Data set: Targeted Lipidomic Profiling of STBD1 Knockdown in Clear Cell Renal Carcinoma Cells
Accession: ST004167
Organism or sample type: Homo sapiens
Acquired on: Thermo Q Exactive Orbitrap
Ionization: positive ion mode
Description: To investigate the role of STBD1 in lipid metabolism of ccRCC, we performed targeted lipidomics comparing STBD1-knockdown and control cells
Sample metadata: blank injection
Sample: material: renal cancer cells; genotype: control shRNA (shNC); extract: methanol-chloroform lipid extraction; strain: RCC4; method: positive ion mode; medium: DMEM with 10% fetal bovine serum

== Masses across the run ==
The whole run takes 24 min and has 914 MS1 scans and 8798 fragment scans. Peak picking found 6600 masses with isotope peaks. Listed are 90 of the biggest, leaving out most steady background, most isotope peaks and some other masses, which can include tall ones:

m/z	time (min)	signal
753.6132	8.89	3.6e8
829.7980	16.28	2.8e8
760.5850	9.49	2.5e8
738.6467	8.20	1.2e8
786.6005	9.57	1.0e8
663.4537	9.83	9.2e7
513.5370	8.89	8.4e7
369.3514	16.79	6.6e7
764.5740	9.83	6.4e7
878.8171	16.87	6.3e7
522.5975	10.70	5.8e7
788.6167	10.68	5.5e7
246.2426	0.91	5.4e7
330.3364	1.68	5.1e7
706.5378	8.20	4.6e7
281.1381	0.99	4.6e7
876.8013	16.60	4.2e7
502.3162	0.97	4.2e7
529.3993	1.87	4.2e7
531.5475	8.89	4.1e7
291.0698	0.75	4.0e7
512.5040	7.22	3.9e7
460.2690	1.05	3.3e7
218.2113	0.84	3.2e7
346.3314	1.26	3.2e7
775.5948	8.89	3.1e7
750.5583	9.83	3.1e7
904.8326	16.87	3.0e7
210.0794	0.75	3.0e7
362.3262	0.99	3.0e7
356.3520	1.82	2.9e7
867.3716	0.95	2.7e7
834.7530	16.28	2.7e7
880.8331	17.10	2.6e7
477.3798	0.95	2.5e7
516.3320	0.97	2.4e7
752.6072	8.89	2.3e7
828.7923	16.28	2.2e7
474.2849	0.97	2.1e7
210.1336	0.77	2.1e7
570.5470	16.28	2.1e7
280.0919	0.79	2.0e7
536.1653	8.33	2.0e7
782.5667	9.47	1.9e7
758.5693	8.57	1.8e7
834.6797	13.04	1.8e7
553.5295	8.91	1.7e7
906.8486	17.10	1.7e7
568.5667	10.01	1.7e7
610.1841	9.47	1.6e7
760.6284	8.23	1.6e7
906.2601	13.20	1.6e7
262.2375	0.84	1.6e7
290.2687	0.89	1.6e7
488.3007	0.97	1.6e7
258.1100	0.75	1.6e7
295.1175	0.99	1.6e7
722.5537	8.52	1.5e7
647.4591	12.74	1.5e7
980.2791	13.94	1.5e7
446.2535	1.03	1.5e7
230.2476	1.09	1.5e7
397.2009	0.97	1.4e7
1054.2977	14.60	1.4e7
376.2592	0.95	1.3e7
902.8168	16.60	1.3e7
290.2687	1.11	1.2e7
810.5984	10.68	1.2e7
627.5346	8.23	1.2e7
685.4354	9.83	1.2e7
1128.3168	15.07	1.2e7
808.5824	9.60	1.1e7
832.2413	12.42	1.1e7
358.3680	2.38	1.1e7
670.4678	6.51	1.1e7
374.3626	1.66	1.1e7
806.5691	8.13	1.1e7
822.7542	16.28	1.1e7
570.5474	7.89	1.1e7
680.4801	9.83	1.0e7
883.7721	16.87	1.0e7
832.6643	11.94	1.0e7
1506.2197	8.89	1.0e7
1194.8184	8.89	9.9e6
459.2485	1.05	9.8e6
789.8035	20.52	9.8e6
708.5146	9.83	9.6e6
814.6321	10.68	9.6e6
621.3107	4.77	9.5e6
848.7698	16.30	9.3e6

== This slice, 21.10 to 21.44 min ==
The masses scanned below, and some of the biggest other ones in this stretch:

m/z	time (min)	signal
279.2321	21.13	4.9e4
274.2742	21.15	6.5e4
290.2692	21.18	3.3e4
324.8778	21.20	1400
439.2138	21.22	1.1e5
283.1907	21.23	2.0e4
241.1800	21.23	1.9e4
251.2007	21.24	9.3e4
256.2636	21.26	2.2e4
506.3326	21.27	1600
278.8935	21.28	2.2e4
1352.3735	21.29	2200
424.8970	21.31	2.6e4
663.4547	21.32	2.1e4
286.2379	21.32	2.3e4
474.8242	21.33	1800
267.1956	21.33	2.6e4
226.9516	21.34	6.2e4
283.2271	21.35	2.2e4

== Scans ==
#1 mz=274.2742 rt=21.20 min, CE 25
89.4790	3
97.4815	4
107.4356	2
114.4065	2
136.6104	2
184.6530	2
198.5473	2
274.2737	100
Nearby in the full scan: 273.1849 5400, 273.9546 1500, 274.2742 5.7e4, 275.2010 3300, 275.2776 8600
Best ion formula, uncertain: C16H36NO2+. A better scan would help confirm this.

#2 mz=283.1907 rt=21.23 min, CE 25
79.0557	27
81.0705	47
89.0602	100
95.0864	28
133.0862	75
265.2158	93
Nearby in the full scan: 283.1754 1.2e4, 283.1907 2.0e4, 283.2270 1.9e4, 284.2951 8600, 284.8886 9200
Best ion formula, uncertain: C16H27O4+. A better scan would help confirm this. Estimated probability 0.69. The spectrum may be mixed.
Assigned peaks: 95.0864 = C7H11+; 81.0705 = C6H9+

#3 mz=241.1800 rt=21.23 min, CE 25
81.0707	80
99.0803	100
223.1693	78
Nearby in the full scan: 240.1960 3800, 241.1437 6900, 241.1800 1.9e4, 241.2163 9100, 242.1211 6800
Ion formula C14H25O3+; adduct and structure open. Estimated probability 0.97.
Ranked candidates for C14H24O3 [M+H]+: CC(C)C(=O)CCC1(C)OC2(C)CCC1C2O, p=0.06; 2-(2-pentyl-1,3-dioxolan-2-yl)cyclohexan-1-one, CCCCCC1(C2CCCCC2=O)OCCO1, p=0.05; (4-methylcyclohexyl) 1-hydroxycyclohexane-1-carboxylate, CC1CCC(OC(=O)C2(O)CCCCC2)CC1, p=0.04; CCCCCC1CC(O)=C(CCCC)C(=O)O1 (in silico), p=0.03; other, p=0.82
Assigned peaks: 223.1693 = C14H23O2+; 99.0803 = C6H11O+; 81.0707 = C6H9+

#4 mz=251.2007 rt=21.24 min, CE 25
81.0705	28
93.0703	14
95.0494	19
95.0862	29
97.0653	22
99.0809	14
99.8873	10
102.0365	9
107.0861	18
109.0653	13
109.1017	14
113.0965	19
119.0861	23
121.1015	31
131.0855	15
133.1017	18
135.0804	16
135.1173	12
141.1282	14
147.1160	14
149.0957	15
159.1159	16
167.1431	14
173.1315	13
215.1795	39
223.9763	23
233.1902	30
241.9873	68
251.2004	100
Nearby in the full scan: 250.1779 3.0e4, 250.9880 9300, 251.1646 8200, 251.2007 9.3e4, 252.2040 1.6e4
Ion formula C16H27O2+; adduct and structure open. Estimated probability 0.91.
Assigned peaks: 251.2004 = C16H27O2+ precursor; 233.1902 = C16H25O+; 215.1795 = C16H23+; 167.1431 = C11H19O+; 141.1282 = C9H17O+; 135.1173 = C10H15+; 135.0804 = C9H11O+; 133.1017 = C10H13+; 131.0855 = C10H11+; 121.1015 = C9H13+; 119.0861 = C9H11+; 113.0965 = C7H13O+; 109.1017 = C8H13+; 109.0653 = C7H9O+; 107.0861 = C8H11+; 99.0809 = C6H11O+; 97.0653 = C6H9O+; 95.0862 = C7H11+; 95.0494 = C6H7O+; 93.0703 = C7H9+; 81.0705 = C6H9+

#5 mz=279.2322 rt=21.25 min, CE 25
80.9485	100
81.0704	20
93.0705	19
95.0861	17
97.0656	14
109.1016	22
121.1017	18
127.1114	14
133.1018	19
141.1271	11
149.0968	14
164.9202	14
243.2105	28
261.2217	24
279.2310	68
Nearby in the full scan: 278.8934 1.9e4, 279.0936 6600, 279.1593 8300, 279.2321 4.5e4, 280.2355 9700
By mass alone: 149.0968 C10H13O+, 133.1018 C10H13+, 121.1017 C9H13+, 109.1016 C8H13+, 97.0656 C6H9O+, 95.0861 C7H11+, 93.0705 C7H9+, 81.0704 C6H9+. No confident formula. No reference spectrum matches. The spectrum may be mixed.

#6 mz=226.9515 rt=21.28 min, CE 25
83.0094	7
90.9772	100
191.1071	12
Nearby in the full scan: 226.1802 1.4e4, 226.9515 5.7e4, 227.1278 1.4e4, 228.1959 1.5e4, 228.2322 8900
Reads as salt cluster ion. A better scan would help confirm this. Estimated probability 0.95.

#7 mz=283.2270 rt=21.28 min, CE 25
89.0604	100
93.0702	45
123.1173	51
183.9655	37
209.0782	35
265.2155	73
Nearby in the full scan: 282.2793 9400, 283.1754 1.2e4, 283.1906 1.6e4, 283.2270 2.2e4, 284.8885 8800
Best ion formula, uncertain: C17H31O3+. Estimated probability 0.76. The spectrum may be mixed.
Assigned peaks: 123.1173 = C9H15+; 93.0702 = C7H9+

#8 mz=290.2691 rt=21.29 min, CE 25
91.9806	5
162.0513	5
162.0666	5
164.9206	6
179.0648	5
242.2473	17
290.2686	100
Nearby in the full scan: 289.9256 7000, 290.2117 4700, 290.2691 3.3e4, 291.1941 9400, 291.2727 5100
Best ion formula, uncertain: C16H36NO3+. A better scan would help confirm this.

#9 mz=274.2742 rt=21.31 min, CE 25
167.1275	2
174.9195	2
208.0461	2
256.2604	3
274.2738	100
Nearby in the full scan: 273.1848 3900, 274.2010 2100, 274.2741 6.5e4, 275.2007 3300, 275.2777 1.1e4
Best ion formula, uncertain: C16H36NO2+.

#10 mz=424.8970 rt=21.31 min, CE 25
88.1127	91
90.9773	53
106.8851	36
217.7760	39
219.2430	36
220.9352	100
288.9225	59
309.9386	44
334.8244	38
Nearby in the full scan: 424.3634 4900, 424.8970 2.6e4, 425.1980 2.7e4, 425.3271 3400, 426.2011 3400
Reads as inorganic or metal-containing ion. Estimated probability 0.65. The spectrum may be mixed.

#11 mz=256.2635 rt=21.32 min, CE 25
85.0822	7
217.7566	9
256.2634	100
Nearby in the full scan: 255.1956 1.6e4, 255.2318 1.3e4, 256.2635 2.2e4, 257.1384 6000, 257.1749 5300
Best ion formula, uncertain: C16H34NO+. Another ion of the same compound would help confirm this.

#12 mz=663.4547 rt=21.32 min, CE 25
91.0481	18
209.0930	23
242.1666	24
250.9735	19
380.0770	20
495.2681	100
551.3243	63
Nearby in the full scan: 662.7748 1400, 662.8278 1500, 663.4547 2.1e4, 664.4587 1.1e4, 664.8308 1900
[M+H]+ of C42H63O4P; best candidate, uncertain: Tris(2,4-di-tert-butylphenyl)phosphate, CC(C)(C)c1ccc(OP(=O)(Oc2ccc(C(C)(C)C)cc2C(C)(C)C)Oc2ccc(C(C)(C)C)cc2C(C)(C)C)c(C(C)(C)C)c1.

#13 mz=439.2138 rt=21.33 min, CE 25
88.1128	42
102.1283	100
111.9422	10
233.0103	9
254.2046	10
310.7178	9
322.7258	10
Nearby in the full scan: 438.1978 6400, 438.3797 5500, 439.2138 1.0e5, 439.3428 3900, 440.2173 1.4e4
By mass alone: 102.1283 C6H16N+, 88.1128 C5H14N+. No confident formula. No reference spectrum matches.

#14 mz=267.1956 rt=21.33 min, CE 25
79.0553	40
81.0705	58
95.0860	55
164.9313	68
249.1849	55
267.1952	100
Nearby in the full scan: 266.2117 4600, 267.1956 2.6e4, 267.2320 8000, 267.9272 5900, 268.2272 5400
Ion formula C16H27O3+; adduct and structure open. Estimated probability 0.97.
Ranked candidates for C16H26O3 [M+H]+: CC12OC3(CCCCC3)C(C)(OC13CCCCC3)O2, p=0.23; COC(=O)C1=CCC(C(C)(O)CCC=C(C)C)CC1, p=0.09; 11-methoxyl-danilol, COC1OCC2=CCC3C(C)(C)C(O)CCC3(C)C21, p=0.09; other, p=0.59
Assigned peaks: 267.1952 = C16H27O3+ precursor; 95.0860 = C7H11+; 81.0705 = C6H9+; 79.0553 = C6H7+

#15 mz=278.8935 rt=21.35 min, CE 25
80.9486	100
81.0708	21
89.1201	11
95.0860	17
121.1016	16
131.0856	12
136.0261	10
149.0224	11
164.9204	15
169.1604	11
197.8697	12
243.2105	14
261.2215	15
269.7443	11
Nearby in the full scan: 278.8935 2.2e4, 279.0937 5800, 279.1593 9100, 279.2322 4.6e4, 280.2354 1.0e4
No confident formula. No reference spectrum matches. The spectrum may be mixed.

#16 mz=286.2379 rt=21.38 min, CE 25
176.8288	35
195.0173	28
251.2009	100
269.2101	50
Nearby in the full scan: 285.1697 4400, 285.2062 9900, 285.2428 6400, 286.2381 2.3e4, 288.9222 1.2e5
Ion formula C16H32NO3+; adduct and structure open.

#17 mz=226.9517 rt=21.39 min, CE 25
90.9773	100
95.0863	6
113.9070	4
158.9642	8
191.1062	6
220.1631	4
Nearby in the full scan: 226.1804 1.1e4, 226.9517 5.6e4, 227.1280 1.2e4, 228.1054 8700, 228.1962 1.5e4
Reads as salt cluster ion. Estimated probability 0.97.

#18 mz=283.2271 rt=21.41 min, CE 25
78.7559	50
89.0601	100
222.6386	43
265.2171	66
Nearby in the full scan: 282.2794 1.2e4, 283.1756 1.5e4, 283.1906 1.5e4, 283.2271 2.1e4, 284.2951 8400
C17H31O3+; most likely C17H30O3 as [M+H]+. No structure assigned. A better scan would help confirm this. Estimated probability 0.81. The spectrum may be mixed.
Assigned peaks: 265.2171 = C17H29O2+

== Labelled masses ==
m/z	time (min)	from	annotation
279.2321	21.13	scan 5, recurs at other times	unknown (perhaps background, or a peak's tail)
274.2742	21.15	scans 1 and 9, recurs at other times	tentatively C16H36NO2+ (perhaps background, or a peak's tail)
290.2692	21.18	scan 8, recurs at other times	tentatively C16H36NO3+ (perhaps background, or a peak's tail)
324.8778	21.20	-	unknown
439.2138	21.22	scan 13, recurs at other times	unknown (perhaps background, or a peak's tail)
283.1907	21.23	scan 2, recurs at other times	tentatively C16H27O4+ (the spectrum may be mixed) (perhaps background, or a peak's tail)
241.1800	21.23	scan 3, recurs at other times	C14H25O3+ (perhaps background, or a peak's tail)
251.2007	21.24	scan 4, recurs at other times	C16H27O2+ (perhaps background, or a peak's tail)
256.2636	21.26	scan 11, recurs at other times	tentatively C16H34NO+ (perhaps background, or a peak's tail)
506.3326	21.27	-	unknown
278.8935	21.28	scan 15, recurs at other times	unknown (perhaps background, or a peak's tail)
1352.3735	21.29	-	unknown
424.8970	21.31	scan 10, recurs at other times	probably an inorganic or metal-containing ion (perhaps background, or a peak's tail)
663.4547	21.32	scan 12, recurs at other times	tentatively Tris(2,4-di-tert-butylphenyl)phosphate, C42H63O4P [M+H]+, usually a lab contaminant (perhaps background, or a peak's tail)
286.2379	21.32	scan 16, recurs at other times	probably C16H32NO3+ (perhaps background, or a peak's tail)
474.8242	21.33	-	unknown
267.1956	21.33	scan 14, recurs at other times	C16H27O3+ (perhaps background, or a peak's tail)
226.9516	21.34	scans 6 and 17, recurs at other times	probably a salt cluster ion (perhaps background, or a peak's tail)
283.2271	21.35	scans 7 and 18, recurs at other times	probably C17H30O3 [M+H]+ (the spectrum may be mixed) (perhaps background, or a peak's tail)